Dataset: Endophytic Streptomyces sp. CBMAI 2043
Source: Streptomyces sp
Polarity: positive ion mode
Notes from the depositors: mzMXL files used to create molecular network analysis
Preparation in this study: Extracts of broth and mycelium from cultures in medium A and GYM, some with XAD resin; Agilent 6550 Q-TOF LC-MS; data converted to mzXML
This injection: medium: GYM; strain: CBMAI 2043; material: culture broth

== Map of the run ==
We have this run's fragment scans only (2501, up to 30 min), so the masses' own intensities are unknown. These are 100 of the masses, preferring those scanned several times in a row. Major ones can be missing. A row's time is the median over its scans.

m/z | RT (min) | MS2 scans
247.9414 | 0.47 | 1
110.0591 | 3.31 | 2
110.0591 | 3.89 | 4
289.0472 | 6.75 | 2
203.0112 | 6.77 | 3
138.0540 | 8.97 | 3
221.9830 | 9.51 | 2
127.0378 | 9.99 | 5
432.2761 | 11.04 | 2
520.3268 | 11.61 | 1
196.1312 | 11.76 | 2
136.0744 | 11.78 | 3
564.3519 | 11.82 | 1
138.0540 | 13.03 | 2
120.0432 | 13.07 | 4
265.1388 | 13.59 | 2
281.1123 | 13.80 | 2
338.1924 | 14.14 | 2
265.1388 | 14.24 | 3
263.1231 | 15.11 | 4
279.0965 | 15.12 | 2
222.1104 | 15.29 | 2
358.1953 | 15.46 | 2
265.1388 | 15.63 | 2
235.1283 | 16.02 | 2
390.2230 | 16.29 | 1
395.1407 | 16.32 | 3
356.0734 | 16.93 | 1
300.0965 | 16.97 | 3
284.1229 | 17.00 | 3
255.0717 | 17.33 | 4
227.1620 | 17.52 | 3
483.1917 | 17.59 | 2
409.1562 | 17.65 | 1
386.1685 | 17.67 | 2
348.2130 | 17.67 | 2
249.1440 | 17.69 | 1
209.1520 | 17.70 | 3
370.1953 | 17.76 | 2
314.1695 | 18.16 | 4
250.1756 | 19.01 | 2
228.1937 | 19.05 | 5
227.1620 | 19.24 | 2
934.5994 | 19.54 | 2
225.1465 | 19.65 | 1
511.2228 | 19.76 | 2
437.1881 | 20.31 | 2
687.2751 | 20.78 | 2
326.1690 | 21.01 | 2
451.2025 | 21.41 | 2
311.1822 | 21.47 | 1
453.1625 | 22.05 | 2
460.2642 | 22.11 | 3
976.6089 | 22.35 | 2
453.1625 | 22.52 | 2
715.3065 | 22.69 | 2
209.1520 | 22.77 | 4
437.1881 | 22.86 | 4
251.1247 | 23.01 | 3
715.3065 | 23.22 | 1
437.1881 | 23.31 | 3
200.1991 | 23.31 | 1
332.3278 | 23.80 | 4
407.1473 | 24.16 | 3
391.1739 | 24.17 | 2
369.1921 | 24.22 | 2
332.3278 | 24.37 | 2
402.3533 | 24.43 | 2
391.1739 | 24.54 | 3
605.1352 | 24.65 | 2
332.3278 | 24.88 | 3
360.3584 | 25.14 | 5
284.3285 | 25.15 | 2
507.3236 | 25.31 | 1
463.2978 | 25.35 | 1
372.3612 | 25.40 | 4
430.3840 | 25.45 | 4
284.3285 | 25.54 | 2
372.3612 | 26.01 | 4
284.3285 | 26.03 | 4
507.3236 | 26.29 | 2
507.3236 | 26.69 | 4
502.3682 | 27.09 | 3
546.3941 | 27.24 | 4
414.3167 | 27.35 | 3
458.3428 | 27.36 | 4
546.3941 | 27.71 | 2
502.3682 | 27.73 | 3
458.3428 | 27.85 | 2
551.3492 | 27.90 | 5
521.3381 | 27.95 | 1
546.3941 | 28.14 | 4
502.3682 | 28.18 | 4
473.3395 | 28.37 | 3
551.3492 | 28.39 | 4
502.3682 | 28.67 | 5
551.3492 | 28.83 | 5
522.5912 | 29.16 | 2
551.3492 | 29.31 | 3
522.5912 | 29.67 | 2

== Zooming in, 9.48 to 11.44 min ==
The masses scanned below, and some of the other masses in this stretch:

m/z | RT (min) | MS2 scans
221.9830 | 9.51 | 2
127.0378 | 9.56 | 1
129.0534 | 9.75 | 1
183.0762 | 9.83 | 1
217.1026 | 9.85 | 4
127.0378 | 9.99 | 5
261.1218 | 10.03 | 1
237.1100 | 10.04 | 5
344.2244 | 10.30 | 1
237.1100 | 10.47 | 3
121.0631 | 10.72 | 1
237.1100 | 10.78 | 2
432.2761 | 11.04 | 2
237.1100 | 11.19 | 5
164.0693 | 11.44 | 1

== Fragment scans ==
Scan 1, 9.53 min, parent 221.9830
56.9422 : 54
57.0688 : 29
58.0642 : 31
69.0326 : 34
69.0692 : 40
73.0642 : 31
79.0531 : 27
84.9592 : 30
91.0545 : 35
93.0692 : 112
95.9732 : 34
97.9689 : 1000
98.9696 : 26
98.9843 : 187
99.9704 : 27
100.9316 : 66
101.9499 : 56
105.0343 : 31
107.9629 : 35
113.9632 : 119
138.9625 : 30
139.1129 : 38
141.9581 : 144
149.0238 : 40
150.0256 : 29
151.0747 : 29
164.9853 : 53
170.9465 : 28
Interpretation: Likely inorganic or metal-containing ion.

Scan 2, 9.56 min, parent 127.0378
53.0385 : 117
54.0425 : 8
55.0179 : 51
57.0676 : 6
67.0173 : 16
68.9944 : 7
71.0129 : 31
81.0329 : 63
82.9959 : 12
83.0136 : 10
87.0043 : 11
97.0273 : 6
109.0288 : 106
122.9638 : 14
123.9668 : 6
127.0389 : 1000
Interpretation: Composition C6H7O3+; not identified further.
Assigned peaks: 127.0389 precursor; 109.0288 C6H5O2+ (H2O lost); 83.0136 C4H3O2+ (C2H4O lost); 81.0329 C5H5O+ (CH2O2 lost); 71.0129 C3H3O2+ (C3H4O lost); 67.0173 C4H3O+ (C2H4O2 lost); 55.0179 C3H3O+ (C3H4O2 lost); 53.0385 C4H5+ (C2H2O3 lost)

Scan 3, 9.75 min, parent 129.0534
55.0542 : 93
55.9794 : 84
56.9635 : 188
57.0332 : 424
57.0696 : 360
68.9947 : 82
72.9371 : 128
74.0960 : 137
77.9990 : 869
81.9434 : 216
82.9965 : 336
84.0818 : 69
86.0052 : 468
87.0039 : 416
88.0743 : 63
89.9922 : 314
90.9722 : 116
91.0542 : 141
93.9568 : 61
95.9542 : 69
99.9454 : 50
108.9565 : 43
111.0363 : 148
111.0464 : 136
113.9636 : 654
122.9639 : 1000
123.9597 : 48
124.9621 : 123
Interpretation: Ion C6H9O3+, likely [M+H]+ of C6H8O3; structure open. Much of the strong signal is not assigned to this ion.

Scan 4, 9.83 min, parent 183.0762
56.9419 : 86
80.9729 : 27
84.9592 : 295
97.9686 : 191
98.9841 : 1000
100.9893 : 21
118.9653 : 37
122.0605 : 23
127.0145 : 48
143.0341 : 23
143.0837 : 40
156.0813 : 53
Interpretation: Tentative composition C6H16O4P+. This spectrum alone may not be enough to confirm it.
Possible structures for C6H15O4P [M+H]+ (probability): Triethyl phosphate, CCOP(=O)(OCC)OCC, p=56%; not listed, p=44%
Assigned peaks: 127.0145 C2H8O4P+ (C4H8 lost); 98.9841 H4O4P+ (C6H12 lost)

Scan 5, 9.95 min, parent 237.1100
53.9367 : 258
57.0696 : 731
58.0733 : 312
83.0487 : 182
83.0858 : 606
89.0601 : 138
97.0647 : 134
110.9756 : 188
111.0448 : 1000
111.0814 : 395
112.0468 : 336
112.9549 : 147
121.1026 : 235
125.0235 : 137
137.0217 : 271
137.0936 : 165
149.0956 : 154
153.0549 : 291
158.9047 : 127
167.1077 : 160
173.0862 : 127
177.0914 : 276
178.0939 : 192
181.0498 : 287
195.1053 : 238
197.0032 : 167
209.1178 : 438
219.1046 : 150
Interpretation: Composition C13H17O4+; not identified further.
Possible structures for C13H16O4 [M+H]+ (probability): CC(=O)OC1=C(CC2CCCC2=O)C(=O)CC1, p=4%; Ethyl vanillin isobutyrate, CCOc1cc(C=O)ccc1OC(=O)C(C)C, p=4%; COc1cc2c(cc1OC)C(=O)CC(C)(C)O2, p=4%; not listed, p=88%
Assigned peaks: 209.1178 C12H17O3+ (CO lost); 181.0498 C9H9O4+ (C4H8 lost); 177.0914 C11H13O2+ (C2H4O2 lost); 153.0549 C8H9O3+ (C5H8O lost); 149.0956 C10H13O+ (C3H4O3 lost); 125.0235 C6H5O3+; 111.0448 C6H7O2+; 97.0647 C6H9O+; 89.0601 C4H9O2+; 83.0858 C6H11+; 83.0487 C5H7O+; 57.0696 C4H9+

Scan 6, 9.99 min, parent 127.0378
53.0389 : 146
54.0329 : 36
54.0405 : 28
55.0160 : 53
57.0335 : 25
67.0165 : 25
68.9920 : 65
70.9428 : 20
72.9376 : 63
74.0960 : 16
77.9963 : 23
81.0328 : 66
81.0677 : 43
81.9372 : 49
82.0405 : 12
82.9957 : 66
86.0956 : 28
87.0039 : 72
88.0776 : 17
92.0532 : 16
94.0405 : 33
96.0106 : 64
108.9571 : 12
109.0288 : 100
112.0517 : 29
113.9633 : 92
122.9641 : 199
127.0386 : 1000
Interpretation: Neutral losses: H2O to 109.0288, CH2O2 to 81.0328, C2H4O2 to 67.0165, C2H2O3 to 53.0389. By mass alone: 109.0288 C6H5O2+, 57.0335 C3H5O+, 53.0389 C4H5+. Formula: undetermined. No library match.

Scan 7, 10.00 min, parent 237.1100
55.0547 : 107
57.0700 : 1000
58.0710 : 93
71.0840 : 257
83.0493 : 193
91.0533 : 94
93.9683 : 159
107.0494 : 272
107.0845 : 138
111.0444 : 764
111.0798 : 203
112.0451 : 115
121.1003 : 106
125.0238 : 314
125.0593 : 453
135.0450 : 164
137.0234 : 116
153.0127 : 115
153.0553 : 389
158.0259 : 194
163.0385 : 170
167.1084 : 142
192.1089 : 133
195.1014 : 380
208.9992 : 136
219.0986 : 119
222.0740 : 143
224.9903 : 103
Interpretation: Composition C13H17O4+; not identified further.
Assigned peaks: 195.1014 C11H15O3+ (C2H2O lost); 163.0385 C9H7O3+ (C4H10O lost); 153.0553 C8H9O3+ (C5H8O lost); 137.0234 C7H5O3+; 135.0450 C8H7O2+; 125.0593 C7H9O2+; 125.0238 C6H5O3+; 121.1003 C9H13+; 111.0798 C7H11O+; 111.0444 C6H7O2+; 107.0845 C8H11+; 107.0494 C7H7O+; 91.0533 C7H7+; 83.0493 C5H7O+; 57.0700 C4H9+; 55.0547 C4H7+

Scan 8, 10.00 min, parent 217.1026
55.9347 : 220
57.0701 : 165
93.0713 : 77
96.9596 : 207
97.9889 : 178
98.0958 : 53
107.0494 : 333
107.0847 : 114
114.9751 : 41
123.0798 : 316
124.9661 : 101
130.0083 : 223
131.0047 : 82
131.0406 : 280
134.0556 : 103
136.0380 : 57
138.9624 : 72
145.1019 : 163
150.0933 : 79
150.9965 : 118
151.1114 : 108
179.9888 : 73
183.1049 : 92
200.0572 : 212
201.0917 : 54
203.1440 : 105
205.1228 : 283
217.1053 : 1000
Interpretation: By mass alone: 107.0847 C8H11+, 57.0701 C4H9+. Formula: undetermined. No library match.

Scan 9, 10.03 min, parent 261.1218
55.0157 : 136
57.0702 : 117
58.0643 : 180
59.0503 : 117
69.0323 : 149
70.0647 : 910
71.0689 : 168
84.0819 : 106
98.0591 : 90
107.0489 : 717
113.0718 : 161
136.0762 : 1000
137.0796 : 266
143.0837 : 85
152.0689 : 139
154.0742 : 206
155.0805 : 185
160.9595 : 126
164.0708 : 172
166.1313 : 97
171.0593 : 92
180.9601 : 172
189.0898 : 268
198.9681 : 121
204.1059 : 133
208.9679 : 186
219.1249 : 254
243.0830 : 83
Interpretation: Tentatively cyclo(tyrosyl-prolyl), O=C1NC(Cc2ccc(O)cc2)C(=O)N2CCCC12 or a related isomer (C14H16N2O3, [M+H]+). Likely class: Carboxylic acids and derivatives.
Assigned peaks: 219.1249 C13H17NO2+•; 164.0708 C9H10NO2+ (C5H7NO lost); 155.0805 C7H11N2O2+; 154.0742 C7H10N2O2+•; 136.0762 C8H10NO+; 113.0718 C5H9N2O+; 107.0489 C7H7O+; 98.0591 C5H8NO+; 70.0647 C4H8N+; 58.0643 C3H8N+; 57.0702 C4H9+

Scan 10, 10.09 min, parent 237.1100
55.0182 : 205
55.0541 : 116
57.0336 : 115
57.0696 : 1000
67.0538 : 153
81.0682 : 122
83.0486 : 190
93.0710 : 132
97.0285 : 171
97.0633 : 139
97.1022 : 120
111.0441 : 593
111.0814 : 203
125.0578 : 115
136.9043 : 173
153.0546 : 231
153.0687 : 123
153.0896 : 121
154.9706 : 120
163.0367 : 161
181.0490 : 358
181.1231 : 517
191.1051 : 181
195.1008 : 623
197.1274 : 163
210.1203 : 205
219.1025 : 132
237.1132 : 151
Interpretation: Composition C13H17O4+; not identified further.
Possible structures for C13H16O4 [M+H]+ (probability): COc1cc2c(cc1OC)C(=O)CC(C)(C)O2, p=10%; not listed, p=90%
Assigned peaks: 237.1132 precursor; 219.1025 C13H15O3+ (H2O lost); 195.1008 C11H15O3+ (C2H2O lost); 181.1231 C11H17O2+ (C2O2 lost); 181.0490 C9H9O4+ (C4H8 lost); 153.0546 C8H9O3+ (C5H8O lost); 111.0441 C6H7O2+; 97.0285 C5H5O2+; 83.0486 C5H7O+; 67.0538 C5H7+; 57.0696 C4H9+; 57.0336 C3H5O+; 55.0541 C4H7+; 55.0182 C3H3O+

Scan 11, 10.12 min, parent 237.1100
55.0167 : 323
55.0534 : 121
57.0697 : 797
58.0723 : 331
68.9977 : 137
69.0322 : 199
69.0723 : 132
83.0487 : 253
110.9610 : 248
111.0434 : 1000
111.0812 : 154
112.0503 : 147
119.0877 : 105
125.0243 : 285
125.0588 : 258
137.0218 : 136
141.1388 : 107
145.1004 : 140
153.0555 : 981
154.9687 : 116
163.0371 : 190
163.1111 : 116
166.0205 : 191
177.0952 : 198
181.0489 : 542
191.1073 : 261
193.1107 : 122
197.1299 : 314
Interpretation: Composition C13H17O4+; not identified further.
Assigned peaks: 191.1073 C12H15O2+ (CH2O2 lost); 181.0489 C9H9O4+ (C4H8 lost); 163.1111 C11H15O+ (C2H2O3 lost); 153.0555 C8H9O3+ (C5H8O lost); 145.1004 C11H13+ (C2H4O4 lost); 125.0588 C7H9O2+; 111.0812 C7H11O+; 111.0434 C6H7O2+; 83.0487 C5H7O+; 68.9977 C3HO2+; 57.0697 C4H9+; 55.0534 C4H7+

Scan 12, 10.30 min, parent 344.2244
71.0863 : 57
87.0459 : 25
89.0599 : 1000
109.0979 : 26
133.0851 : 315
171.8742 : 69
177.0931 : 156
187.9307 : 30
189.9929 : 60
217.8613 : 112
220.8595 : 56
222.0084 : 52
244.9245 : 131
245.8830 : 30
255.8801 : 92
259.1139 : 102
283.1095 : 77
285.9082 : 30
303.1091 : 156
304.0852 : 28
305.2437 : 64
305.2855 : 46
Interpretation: Best structure, with high confidence: heptaethylene glycol, OCCOCCOCCOCCOCCOCCOCCO (C14H30O8, [M+NH4]+). Likely class: Organooxygen compounds.
Possible structures for C14H30O8 [M+NH4]+ (probability): heptaethylene glycol, OCCOCCOCCOCCOCCOCCOCCO, p=95%; not listed, p=5%
Assigned peaks: 133.0851 C6H13O3+; 89.0599 C4H9O2+; 71.0863 C5H11+

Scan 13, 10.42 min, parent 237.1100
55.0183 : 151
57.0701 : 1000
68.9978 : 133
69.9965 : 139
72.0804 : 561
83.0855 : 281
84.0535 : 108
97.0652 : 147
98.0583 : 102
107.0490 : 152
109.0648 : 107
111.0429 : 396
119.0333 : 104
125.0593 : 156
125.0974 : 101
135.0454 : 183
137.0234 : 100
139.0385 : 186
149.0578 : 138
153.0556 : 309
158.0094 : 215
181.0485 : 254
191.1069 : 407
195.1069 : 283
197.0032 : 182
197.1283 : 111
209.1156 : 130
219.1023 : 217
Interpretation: Composition C13H17O4+; not identified further.
Possible structures for C13H16O4 [M+H]+ (probability): COc1cc2c(cc1OC)C(=O)CC(C)(C)O2, p=13%; not listed, p=87%
Assigned peaks: 219.1023 C13H15O3+ (H2O lost); 191.1069 C12H15O2+ (CH2O2 lost); 181.0485 C9H9O4+ (C4H8 lost); 139.0385 C7H7O3+ (C6H10O lost); 137.0234 C7H5O3+; 125.0593 C7H9O2+; 119.0333 C4H7O4+; 109.0648 C7H9O+; 107.0490 C7H7O+; 97.0652 C6H9O+; 83.0855 C6H11+; 68.9978 C3HO2+; 57.0701 C4H9+; 55.0183 C3H3O+

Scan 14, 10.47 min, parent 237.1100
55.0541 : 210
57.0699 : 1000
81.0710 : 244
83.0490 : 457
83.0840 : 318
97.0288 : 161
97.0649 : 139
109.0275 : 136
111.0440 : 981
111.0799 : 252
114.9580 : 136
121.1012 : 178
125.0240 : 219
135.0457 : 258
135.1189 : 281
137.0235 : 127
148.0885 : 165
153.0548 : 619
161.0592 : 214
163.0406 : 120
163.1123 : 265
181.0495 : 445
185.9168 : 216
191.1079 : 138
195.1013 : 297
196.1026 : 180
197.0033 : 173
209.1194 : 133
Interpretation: Composition C13H17O4+; not identified further.
Possible structures for C13H16O4 [M+H]+ (probability): COc1cc2c(cc1OC)C(=O)CC(C)(C)O2, p=13%; 1-(5-acetyl-2,4-dihydroxyphenyl)-3-methylbutan-1-one, CC(=O)c1cc(C(=O)CC(C)C)c(O)cc1O, p=5%; not listed, p=82%
Assigned peaks: 195.1013 C11H15O3+ (C2H2O lost); 181.0495 C9H9O4+ (C4H8 lost); 163.1123 C11H15O+ (C2H2O3 lost); 161.0592 C10H9O2+ (C3H8O2 lost); 153.0548 C8H9O3+ (C5H8O lost); 148.0885 C10H12O+•; 137.0235 C7H5O3+; 125.0240 C6H5O3+; 121.1012 C9H13+; 111.0799 C7H11O+; 111.0440 C6H7O2+; 109.0275 C6H5O2+; 97.0649 C6H9O+; 97.0288 C5H5O2+; 83.0490 C5H7O+; 57.0699 C4H9+; 55.0541 C4H7+

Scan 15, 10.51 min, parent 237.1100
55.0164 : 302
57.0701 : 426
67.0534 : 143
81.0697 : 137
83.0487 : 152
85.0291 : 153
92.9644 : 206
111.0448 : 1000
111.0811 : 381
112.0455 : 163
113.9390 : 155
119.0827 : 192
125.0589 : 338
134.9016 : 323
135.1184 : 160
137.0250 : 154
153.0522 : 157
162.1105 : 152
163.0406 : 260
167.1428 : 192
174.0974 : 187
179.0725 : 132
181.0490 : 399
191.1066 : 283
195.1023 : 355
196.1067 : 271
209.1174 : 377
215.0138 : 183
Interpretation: Composition C13H17O4+; not identified further.
Possible structures for C13H16O4 [M+H]+ (probability): Ethyl vanillin isobutyrate, CCOc1cc(C=O)ccc1OC(=O)C(C)C, p=10%; COc1cc2c(cc1OC)C(=O)CC(C)(C)O2, p=9%; Xyloketal H, CC1COC2(C)Oc3cc(O)cc(O)c3CC12, p=6%; not listed, p=75%
Assigned peaks: 209.1174 C12H17O3+ (CO lost); 195.1023 C11H15O3+ (C2H2O lost); 191.1066 C12H15O2+ (CH2O2 lost); 181.0490 C9H9O4+ (C4H8 lost); 125.0589 C7H9O2+; 111.0811 C7H11O+; 111.0448 C6H7O2+; 85.0291 C4H5O2+; 83.0487 C5H7O+; 81.0697 C6H9+; 67.0534 C5H7+; 57.0701 C4H9+

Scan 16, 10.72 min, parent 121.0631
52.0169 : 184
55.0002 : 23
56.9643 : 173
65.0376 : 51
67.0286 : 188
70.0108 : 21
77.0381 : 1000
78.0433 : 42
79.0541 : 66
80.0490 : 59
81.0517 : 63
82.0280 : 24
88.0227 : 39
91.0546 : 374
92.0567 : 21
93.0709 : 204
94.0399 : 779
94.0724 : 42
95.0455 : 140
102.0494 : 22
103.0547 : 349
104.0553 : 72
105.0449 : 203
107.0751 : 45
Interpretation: Composition C8H9O+; not identified further. Possibly formed in the source.

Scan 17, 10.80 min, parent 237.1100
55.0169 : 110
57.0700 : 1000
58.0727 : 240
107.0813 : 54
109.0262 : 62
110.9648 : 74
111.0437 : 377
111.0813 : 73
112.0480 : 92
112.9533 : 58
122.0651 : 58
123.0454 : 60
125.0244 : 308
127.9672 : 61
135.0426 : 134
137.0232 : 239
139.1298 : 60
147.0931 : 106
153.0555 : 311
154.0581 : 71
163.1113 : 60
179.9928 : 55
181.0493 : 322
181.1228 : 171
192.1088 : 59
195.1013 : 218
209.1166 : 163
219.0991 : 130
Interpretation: Composition C13H17O4+; not identified further.
Assigned peaks: 209.1166 C12H17O3+ (CO lost); 195.1013 C11H15O3+ (C2H2O lost); 181.1228 C11H17O2+ (C2O2 lost); 181.0493 C9H9O4+ (C4H8 lost); 163.1113 C11H15O+ (C2H2O3 lost); 153.0555 C8H9O3+ (C5H8O lost); 137.0232 C7H5O3+; 111.0813 C7H11O+; 111.0437 C6H7O2+; 57.0700 C4H9+; 55.0169 C3H3O+

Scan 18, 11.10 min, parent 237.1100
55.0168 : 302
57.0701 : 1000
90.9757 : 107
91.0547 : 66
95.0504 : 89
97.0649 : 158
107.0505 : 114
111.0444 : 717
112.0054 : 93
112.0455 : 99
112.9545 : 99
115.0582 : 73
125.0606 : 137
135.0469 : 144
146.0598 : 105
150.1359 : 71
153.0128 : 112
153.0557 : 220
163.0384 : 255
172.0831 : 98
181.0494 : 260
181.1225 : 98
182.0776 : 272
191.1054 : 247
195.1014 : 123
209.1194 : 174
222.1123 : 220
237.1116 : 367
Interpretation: Composition C13H17O4+; not identified further.
Assigned peaks: 237.1116 precursor; 195.1014 C11H15O3+ (C2H2O lost); 181.1225 C11H17O2+ (C2O2 lost); 181.0494 C9H9O4+ (C4H8 lost); 163.0384 C9H7O3+ (C4H10O lost); 111.0444 C6H7O2+; 97.0649 C6H9O+; 91.0547 C7H7+; 57.0701 C4H9+

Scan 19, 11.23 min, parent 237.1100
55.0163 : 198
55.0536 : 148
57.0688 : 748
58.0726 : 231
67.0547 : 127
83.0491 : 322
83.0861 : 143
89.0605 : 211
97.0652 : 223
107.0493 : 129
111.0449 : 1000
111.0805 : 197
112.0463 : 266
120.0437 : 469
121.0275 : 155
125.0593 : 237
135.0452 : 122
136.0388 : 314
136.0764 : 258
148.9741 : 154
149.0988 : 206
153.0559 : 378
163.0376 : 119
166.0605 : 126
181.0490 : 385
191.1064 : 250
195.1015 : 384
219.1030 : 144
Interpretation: Composition C13H17O4+; not identified further.
Possible structures for C13H16O4 [M+H]+ (probability): COc1cc2c(cc1OC)C(=O)CC(C)(C)O2, p=19%; not listed, p=81%
Assigned peaks: 195.1015 C11H15O3+ (C2H2O lost); 191.1064 C12H15O2+ (CH2O2 lost); 181.0490 C9H9O4+ (C4H8 lost); 125.0593 C7H9O2+; 121.0275 C7H5O2+; 111.0805 C7H11O+; 111.0449 C6H7O2+; 107.0493 C7H7O+; 97.0652 C6H9O+; 89.0605 C4H9O2+; 83.0861 C6H11+; 83.0491 C5H7O+; 67.0547 C5H7+; 57.0688 C4H9+; 55.0536 C4H7+

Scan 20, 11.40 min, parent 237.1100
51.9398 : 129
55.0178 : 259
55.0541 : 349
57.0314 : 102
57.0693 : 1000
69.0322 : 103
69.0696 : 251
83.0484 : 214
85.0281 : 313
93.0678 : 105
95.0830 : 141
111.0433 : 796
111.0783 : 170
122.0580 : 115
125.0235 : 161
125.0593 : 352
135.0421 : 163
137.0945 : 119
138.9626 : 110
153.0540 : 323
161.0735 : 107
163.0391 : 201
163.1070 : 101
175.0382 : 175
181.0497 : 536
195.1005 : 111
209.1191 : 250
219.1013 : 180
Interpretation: Composition C13H17O4+; not identified further.
Assigned peaks: 219.1013 C13H15O3+ (H2O lost); 195.1005 C11H15O3+ (C2H2O lost); 181.0497 C9H9O4+ (C4H8 lost); 175.0382 C10H7O3+; 163.0391 C9H7O3+ (C4H10O lost); 153.0540 C8H9O3+ (C5H8O lost); 125.0593 C7H9O2+; 125.0235 C6H5O3+; 111.0433 C6H7O2+; 85.0281 C4H5O2+; 83.0484 C5H7O+; 69.0696 C5H9+; 57.0693 C4H9+; 55.0541 C4H7+; 55.0178 C3H3O+

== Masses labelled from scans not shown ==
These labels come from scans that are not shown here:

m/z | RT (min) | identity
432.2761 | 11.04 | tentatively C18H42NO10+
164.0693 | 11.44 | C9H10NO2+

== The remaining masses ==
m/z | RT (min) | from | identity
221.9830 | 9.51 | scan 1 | probably an inorganic or metal-containing ion
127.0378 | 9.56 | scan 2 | C6H7O3+
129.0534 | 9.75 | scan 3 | probably C6H8O3 [M+H]+ (the spectrum may be mixed)
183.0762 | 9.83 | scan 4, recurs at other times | tentatively C6H16O4P+ (perhaps background, or a peak's tail)
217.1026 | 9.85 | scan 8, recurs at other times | unassigned (perhaps background, or a peak's tail)
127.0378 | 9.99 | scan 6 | unassigned
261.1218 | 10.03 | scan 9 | tentatively cyclo(tyrosyl-prolyl) or an isomer, C14H16N2O3 [M+H]+
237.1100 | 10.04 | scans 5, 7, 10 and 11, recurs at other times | C13H17O4+ (perhaps background, or a peak's tail)
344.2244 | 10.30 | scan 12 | heptaethylene glycol, C14H30O8 [M+NH4]+, usually a lab contaminant
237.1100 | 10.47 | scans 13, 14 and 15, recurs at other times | C13H17O4+ (perhaps background, or a peak's tail)
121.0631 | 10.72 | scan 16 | probably C8H9O+
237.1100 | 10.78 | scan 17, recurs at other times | C13H17O4+ (perhaps background, or a peak's tail)
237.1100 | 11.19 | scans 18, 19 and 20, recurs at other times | C13H17O4+ (perhaps background, or a peak's tail)